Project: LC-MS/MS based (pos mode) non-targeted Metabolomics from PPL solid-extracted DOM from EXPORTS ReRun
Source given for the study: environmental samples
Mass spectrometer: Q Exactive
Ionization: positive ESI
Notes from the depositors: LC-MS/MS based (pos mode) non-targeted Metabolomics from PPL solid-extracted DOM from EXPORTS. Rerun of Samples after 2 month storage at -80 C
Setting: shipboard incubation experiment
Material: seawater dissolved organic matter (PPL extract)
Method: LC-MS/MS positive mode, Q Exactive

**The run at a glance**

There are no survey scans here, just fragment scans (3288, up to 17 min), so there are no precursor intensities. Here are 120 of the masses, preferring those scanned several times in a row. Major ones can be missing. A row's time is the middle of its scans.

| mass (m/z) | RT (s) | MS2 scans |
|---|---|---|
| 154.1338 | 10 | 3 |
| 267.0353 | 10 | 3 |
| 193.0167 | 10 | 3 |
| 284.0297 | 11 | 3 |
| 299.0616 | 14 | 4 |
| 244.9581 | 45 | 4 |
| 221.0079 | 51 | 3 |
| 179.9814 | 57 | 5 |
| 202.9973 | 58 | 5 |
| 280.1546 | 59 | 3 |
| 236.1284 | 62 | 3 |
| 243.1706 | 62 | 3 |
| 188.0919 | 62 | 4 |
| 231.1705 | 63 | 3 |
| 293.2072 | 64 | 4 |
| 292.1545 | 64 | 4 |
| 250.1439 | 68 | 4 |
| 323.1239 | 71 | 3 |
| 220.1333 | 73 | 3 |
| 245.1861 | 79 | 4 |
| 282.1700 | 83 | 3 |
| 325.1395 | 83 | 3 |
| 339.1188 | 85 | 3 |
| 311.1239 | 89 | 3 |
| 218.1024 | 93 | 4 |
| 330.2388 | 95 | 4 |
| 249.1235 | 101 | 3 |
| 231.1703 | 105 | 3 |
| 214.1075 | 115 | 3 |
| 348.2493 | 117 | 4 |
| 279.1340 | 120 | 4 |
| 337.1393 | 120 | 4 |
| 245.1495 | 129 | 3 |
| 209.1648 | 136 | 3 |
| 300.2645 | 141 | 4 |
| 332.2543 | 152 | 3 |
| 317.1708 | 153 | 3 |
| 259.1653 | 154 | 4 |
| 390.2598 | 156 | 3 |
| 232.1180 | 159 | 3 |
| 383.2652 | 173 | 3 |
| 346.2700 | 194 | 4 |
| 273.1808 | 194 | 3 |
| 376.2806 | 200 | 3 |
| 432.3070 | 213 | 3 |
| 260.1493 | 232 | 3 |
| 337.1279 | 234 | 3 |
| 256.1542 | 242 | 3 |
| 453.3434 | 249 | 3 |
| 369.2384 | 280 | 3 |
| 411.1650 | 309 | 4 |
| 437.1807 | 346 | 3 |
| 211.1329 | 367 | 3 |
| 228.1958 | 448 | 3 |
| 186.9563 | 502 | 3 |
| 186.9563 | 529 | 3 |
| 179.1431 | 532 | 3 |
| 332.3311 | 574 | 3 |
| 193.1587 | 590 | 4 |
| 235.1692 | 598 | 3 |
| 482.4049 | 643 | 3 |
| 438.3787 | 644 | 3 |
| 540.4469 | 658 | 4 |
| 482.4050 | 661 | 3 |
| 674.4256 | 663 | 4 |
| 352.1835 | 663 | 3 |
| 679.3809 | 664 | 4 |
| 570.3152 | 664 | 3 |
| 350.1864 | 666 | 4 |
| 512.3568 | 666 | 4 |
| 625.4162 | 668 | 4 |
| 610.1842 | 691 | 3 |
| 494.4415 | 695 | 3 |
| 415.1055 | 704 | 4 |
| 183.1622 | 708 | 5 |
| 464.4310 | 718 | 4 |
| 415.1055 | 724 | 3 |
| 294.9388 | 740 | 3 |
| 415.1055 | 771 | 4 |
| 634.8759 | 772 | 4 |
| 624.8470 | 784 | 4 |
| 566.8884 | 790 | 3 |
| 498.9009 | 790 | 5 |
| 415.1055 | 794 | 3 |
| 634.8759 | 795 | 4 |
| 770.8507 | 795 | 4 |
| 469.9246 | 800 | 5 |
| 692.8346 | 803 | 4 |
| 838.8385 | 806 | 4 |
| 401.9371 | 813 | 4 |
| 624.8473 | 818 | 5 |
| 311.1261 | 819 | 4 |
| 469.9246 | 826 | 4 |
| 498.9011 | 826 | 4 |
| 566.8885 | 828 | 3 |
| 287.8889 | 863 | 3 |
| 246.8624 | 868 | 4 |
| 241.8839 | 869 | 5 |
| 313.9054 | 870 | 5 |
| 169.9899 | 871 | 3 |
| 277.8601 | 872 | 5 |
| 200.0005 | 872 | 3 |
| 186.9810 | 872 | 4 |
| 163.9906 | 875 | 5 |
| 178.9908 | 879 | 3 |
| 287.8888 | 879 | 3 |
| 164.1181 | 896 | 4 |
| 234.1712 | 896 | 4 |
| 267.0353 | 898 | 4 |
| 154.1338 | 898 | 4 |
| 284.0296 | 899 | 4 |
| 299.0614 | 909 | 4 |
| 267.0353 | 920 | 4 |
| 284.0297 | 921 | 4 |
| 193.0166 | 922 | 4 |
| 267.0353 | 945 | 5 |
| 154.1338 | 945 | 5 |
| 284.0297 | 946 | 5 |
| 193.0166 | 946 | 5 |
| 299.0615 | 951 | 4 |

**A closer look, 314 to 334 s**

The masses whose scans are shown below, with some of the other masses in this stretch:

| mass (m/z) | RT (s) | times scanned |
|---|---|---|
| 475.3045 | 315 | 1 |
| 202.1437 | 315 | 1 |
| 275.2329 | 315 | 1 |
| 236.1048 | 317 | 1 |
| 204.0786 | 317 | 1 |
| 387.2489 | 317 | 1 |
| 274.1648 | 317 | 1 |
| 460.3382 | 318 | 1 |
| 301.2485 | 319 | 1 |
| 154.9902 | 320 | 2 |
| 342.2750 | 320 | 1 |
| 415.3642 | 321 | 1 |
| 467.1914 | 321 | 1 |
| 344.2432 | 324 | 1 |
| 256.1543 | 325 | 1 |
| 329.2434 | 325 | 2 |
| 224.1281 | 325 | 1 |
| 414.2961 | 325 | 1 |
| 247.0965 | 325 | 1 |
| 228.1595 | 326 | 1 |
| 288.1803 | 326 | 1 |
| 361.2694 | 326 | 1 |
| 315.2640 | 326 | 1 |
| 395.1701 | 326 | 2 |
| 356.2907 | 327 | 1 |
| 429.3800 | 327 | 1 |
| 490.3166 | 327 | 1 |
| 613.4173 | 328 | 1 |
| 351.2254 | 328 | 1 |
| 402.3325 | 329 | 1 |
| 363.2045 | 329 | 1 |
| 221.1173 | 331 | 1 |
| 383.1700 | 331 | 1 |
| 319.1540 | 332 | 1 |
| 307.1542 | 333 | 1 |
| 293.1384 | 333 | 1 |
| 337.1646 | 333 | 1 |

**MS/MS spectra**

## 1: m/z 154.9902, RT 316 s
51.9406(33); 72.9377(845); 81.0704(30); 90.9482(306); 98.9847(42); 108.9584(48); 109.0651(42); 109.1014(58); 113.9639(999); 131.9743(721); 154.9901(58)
Likely inorganic or metal-containing ion.

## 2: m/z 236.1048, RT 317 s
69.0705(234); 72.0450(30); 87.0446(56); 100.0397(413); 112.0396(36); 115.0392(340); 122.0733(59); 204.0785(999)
Ion C10H19ClNO3+, likely [M+H]+ of C10H18ClNO3; structure open.
Ranked candidates for C10H18ClNO3 [M+H]+:
  COC(=O)CCC(=O)NCCCCCCl (in silico): 0.23
  something else: 0.77
Peaks:
  69.0705 C5H9+
  87.0446 C4H7O2+
  100.0397 C4H6NO2+
  115.0392 C5H7O3+
  122.0733 C5H13ClN+
  204.0785 C9H15ClNO2+ (CH4O lost)

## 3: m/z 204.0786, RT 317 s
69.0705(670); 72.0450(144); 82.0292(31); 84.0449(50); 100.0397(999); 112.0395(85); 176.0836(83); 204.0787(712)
Ion formula probably C9H15ClNO2+. May be an in-source fragment.
Peaks:
  69.0705 C5H9+
  72.0450 C3H6NO+
  84.0449 C4H6NO+
  100.0397 C4H6NO2+
  112.0395 C5H6NO2+ (C4H9Cl lost)
  176.0836 C8H15ClNO+ (CO lost)
  204.0787 C9H15ClNO2+ precursor

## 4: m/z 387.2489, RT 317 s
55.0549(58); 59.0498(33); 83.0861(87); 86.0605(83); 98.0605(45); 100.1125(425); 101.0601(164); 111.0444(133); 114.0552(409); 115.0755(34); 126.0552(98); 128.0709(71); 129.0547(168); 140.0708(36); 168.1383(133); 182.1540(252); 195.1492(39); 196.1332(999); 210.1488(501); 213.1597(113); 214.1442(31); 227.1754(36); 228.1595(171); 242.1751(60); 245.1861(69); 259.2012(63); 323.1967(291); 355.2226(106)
Ion C19H35N2O6+, likely [M+H]+ of C19H34N2O6; structure open.
Peaks:
  55.0549 C4H7+
  83.0861 C6H11+
  86.0605 C4H8NO+
  98.0605 C5H8NO+
  100.1125 C6H14N+
  101.0601 C5H9O2+
  111.0444 C6H7O2+
  114.0552 C5H8NO2+
  126.0552 C6H8NO2+
  128.0709 C6H10NO2+
  129.0547 C6H9O3+
  168.1383 C10H18NO+
  182.1540 C11H20NO+
  196.1332 C11H18NO2+
  210.1488 C12H20NO2+
  213.1597 C11H21N2O2+
  228.1595 C12H22NO3+
  242.1751 C13H24NO3+
  245.1861 C12H25N2O3+
  323.1967 C17H27N2O4+
  355.2226 C18H31N2O5+ (CH4O lost)

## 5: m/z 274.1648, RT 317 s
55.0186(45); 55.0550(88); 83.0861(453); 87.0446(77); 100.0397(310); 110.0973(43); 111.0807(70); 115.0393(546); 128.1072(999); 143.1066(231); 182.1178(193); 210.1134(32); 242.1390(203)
Ion C13H24NO5+, likely [M+H]+ of C13H23NO5; structure open.
Peaks:
  55.0186 C3H3O+
  55.0550 C4H7+
  83.0861 C6H11+
  87.0446 C4H7O2+
  100.0397 C4H6NO2+
  110.0973 C7H12N+
  111.0807 C7H11O+
  115.0393 C5H7O3+
  128.1072 C7H14NO+
  143.1066 C8H15O2+
  182.1178 C10H16NO2+ (C3H8O3 lost)
  242.1390 C12H20NO4+ (CH4O lost)

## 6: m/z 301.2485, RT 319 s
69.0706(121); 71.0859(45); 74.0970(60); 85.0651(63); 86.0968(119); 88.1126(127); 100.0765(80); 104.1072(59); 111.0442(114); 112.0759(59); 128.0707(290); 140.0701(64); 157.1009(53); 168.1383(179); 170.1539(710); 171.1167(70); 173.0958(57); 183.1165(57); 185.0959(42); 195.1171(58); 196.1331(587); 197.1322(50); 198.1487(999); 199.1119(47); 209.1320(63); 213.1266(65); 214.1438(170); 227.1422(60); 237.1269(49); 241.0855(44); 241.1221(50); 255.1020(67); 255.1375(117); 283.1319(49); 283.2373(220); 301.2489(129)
Ion C16H33N2O3+, likely [M+H]+ of C16H32N2O3; structure open. Class: Fatty Acyls.
Ranked candidates for C16H32N2O3 [M+H]+:
  CCCCCNC(=O)CCCCC(=O)NCCCCCO (in silico): 0.18
  something else: 0.82
Peaks:
  69.0706 C5H9+
  71.0859 C5H11+
  74.0970 C4H12N+
  85.0651 C5H9O+
  86.0968 C5H12N+
  88.1126 C5H14N+
  100.0765 C5H10NO+
  104.1072 C5H14NO+
  111.0442 C6H7O2+
  112.0759 C6H10NO+
  128.0707 C6H10NO2+
  140.0701 C7H10NO2+
  157.1009 C12H13+
  168.1383 C10H18NO+
  170.1539 C10H20NO+
  198.1487 C11H20NO2+
  214.1438 C11H20NO3+ (C5H13N lost)
  301.2489 C16H33N2O3+ precursor

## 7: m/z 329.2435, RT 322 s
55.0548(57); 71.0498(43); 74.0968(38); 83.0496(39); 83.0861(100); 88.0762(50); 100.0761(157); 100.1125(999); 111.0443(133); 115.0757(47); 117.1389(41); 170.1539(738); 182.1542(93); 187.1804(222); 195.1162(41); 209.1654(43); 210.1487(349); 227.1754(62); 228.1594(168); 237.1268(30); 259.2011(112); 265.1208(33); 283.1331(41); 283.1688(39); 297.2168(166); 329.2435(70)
Ion C17H33N2O4+, likely [M+H]+ of C17H32N2O4; structure open. Class: Fatty Acyls.
Peaks:
  55.0548 C4H7+
  71.0498 C4H7O+
  83.0861 C6H11+
  88.0762 C4H10NO+
  100.0761 C5H10NO+
  100.1125 C6H14N+
  111.0443 C6H7O2+
  115.0757 C6H11O2+
  117.1389 C6H17N2+
  170.1539 C10H20NO+
  182.1542 C11H20NO+
  187.1804 C10H23N2O+
  209.1654 C12H21N2O+
  210.1487 C12H20NO2+
  227.1754 C12H23N2O2+
  228.1594 C12H22NO3+
  329.2435 C17H33N2O4+ precursor

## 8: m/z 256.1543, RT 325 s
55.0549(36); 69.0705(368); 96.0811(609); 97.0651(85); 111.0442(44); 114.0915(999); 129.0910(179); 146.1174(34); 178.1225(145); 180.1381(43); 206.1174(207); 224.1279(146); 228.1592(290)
The ion is C13H22NO4+.
Peaks:
  69.0705 C5H9+
  96.0811 C6H10N+
  97.0651 C6H9O+
  111.0442 C6H7O2+
  114.0915 C6H12NO+
  129.0910 C7H13O2+
  178.1225 C11H16NO+ (C2H6O3 lost)
  180.1381 C11H18NO+ (C2H4O3 lost)
  206.1174 C12H16NO2+
  224.1279 C12H18NO3+ (CH4O lost)
  228.1592 C12H22NO3+ (CO lost)

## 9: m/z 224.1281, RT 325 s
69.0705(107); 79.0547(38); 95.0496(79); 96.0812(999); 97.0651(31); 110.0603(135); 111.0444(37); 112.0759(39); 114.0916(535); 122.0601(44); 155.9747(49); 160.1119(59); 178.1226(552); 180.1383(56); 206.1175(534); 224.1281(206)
The ion is C12H18NO3+.
Peaks:
  69.0705 C5H9+
  95.0496 C6H7O+
  96.0812 C6H10N+
  110.0603 C6H8NO+
  114.0916 C6H12NO+
  122.0601 C7H8NO+
  160.1119 C11H14N+ (CH2O2 + H2O lost)
  178.1226 C11H16NO+ (CH2O2 lost)
  180.1383 C11H18NO+ (CO2 lost)
  206.1175 C12H16NO2+ (H2O lost)
  224.1281 C12H18NO3+ precursor

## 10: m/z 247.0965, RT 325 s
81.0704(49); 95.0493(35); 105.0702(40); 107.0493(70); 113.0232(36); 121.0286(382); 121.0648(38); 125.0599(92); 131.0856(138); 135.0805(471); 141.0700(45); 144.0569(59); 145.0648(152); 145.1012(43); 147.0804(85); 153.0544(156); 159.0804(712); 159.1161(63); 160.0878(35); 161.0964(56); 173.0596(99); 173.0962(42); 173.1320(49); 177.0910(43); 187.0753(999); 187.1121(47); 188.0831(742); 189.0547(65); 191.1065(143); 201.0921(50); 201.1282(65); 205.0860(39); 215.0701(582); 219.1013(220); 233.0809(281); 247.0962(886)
The ion is C14H15O4+. May be an in-source fragment.
Peaks:
  81.0704 C6H9+
  107.0493 C7H7O+
  121.0286 C7H5O2+
  125.0599 C7H9O2+
  131.0856 C10H11+
  135.0805 C9H11O+
  141.0700 C11H9+
  145.0648 C10H9O+
  145.1012 C11H13+
  147.0804 C10H11O+
  153.0544 C8H9O3+ (C6H6O lost)
  159.0804 C11H11O+ (C3H4O3 lost)
  161.0964 C11H13O+ (C3H2O3 lost)
  173.0596 C11H9O2+ (C3H6O2 lost)
  173.0962 C12H13O+ (C2H2O3 lost)
  177.0910 C11H13O2+ (C3H2O2 lost)
  187.0753 C12H11O2+ (C2H4O2 lost)
  188.0831 C12H12O2+•
  189.0547 C11H9O3+ (C3H6O lost)
  191.1065 C12H15O2+ (C2O2 lost)
  201.0921 C13H13O2+ (CH2O2 lost)
  215.0701 C13H11O3+ (CH4O lost)
  219.1013 C13H15O3+ (CO lost)
  233.0809 C13H13O4+ (CH2 lost)
  247.0962 C14H15O4+ precursor

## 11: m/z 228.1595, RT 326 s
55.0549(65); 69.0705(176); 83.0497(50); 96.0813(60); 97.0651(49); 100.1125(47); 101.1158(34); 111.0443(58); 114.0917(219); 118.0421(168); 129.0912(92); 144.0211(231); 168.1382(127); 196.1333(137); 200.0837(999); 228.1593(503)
The ion is C12H22NO3+. This scan alone may not settle the call.

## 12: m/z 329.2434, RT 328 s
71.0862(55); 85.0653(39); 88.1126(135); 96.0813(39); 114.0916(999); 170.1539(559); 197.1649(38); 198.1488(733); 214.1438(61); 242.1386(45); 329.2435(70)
The ion is C17H33N2O4+. Class: Fatty Acyls.
Peaks:
  71.0862 C5H11+
  88.1126 C5H14N+
  114.0916 C6H12NO+
  170.1539 C10H20NO+
  198.1488 C11H20NO2+
  214.1438 C11H20NO3+
  242.1386 C12H20NO4+ (C5H13N lost)
  329.2435 C17H33N2O4+ precursor

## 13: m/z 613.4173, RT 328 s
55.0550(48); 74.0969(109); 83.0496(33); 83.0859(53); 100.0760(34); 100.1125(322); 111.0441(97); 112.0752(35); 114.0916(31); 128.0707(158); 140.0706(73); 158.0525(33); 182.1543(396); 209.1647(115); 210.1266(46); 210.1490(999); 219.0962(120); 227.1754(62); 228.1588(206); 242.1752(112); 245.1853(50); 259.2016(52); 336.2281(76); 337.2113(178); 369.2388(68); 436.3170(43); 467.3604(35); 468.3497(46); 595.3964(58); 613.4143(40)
Ion C31H57N4O8+, likely [M+H]+ of C31H56N4O8; structure open.
Peaks:
  55.0550 C4H7+
  74.0969 C4H12N+
  83.0859 C6H11+
  100.1125 C6H14N+
  111.0441 C6H7O2+
  128.0707 C6H10NO2+
  140.0706 C7H10NO2+
  182.1543 C11H20NO+
  209.1647 C12H21N2O+
  210.1490 C12H20NO2+
  227.1754 C12H23N2O2+
  242.1752 C13H24NO3+
  259.2016 C13H27N2O3+
  336.2281 C18H30N3O3+
  369.2388 C19H33N2O5+
  436.3170 C24H42N3O4+
  468.3497 C30H46NO3+
  613.4143 C31H57N4O8+ precursor

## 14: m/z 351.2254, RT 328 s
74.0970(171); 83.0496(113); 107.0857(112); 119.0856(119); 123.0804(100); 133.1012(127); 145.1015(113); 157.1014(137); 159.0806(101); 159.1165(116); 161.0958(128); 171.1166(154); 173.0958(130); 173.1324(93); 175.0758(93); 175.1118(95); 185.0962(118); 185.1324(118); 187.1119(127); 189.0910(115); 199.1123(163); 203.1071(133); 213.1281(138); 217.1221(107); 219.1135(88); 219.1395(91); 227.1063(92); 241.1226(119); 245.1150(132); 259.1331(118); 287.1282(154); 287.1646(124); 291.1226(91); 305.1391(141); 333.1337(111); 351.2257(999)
Appears at about the same time as scan 7, and together they fit one molecule, C17H32N2O4, as [M+H]+ there and [M+Na]+ here. That would make the ion C17H32N2NaO4+.
Peaks:
  74.0970 C4H12N+
  83.0496 C5H7O+
  107.0857 C8H11+
  119.0856 C9H11+
  123.0804 C8H11O+
  133.1012 C10H13+
  145.1015 C11H13+
  157.1014 C12H13+
  159.0806 C11H11O+
  159.1165 C12H15+
  161.0958 C11H13O+
  171.1166 C13H15+
  173.0958 C12H13O+
  173.1324 C13H17+
  175.0758 C11H11O2+
  175.1118 C12H15O+
  185.0962 C13H13O+
  185.1324 C14H17+
  187.1119 C13H15O+
  189.0910 C12H13O2+
  199.1123 C14H15O+
  213.1281 C15H17O+
  217.1221 C14H17O2+
  219.1395 C14H19O2+
  351.2257 C17H32N2NaO4+ precursor

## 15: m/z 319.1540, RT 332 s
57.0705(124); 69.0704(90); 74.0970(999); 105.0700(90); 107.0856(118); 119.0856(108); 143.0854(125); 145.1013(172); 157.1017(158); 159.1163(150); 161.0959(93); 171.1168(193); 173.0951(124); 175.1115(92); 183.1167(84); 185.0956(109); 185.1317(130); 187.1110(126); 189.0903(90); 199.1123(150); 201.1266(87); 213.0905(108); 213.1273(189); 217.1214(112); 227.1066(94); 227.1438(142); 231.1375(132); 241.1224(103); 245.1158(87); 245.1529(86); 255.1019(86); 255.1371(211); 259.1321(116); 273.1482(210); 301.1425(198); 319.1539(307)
Ion C18H23O5+, likely [M+H]+ of C18H22O5; structure open.

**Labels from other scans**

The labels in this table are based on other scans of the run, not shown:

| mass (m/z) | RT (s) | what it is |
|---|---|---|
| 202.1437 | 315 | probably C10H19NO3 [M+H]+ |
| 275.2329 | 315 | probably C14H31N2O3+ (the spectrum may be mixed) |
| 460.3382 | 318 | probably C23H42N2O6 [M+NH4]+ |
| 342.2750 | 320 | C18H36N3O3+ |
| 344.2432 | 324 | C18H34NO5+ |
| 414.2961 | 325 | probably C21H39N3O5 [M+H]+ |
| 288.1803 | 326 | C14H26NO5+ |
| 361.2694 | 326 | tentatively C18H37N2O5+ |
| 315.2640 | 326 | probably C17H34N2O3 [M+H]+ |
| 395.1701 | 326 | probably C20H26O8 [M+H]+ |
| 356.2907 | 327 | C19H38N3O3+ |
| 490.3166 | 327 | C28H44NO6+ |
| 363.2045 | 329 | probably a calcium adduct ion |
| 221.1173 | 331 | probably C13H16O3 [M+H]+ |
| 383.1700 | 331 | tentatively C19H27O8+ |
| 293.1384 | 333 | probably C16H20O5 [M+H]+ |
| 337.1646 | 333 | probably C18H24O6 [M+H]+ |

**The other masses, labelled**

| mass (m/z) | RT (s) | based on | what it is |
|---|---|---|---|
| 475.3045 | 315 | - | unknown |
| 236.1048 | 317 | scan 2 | probably C10H18ClNO3 [M+H]+ |
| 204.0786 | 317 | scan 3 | tentatively C9H15ClNO2+ |
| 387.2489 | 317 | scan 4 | probably C19H34N2O6 [M+H]+ |
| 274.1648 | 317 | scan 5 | probably C13H23NO5 [M+H]+ |
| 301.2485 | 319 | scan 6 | probably C16H32N2O3 [M+H]+ |
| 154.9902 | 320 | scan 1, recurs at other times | probably an inorganic or metal-containing ion (perhaps background, or a peak's tail) |
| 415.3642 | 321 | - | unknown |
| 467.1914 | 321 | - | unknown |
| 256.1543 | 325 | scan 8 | C13H22NO4+ |
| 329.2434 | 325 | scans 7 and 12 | probably C17H32N2O4 [M+H]+ |
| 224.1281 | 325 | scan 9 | C12H18NO3+ |
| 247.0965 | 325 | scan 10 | C14H15O4+ |
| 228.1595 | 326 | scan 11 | probably C12H22NO3+ |
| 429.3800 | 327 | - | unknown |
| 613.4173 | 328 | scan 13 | probably C31H56N4O8 [M+H]+ |
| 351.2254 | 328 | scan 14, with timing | probably [M+Na]+ of the molecule that gives 329.2434 (C17H32N2O4) |
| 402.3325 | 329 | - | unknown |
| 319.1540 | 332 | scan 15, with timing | probably [M+H-H2O]+ of the molecule that gives 337.1646 (C18H24O6) |
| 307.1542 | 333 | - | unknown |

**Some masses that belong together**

- At 325 s, 2 masses probably come from one molecule, C17H32N2O4: 329.2434 [M+H]+ and 351.2254 [M+Na]+.
- At 333 s, 2 masses probably come from one molecule, C18H24O6: 337.1646 [M+H]+ and 319.1540 [M+H-H2O]+.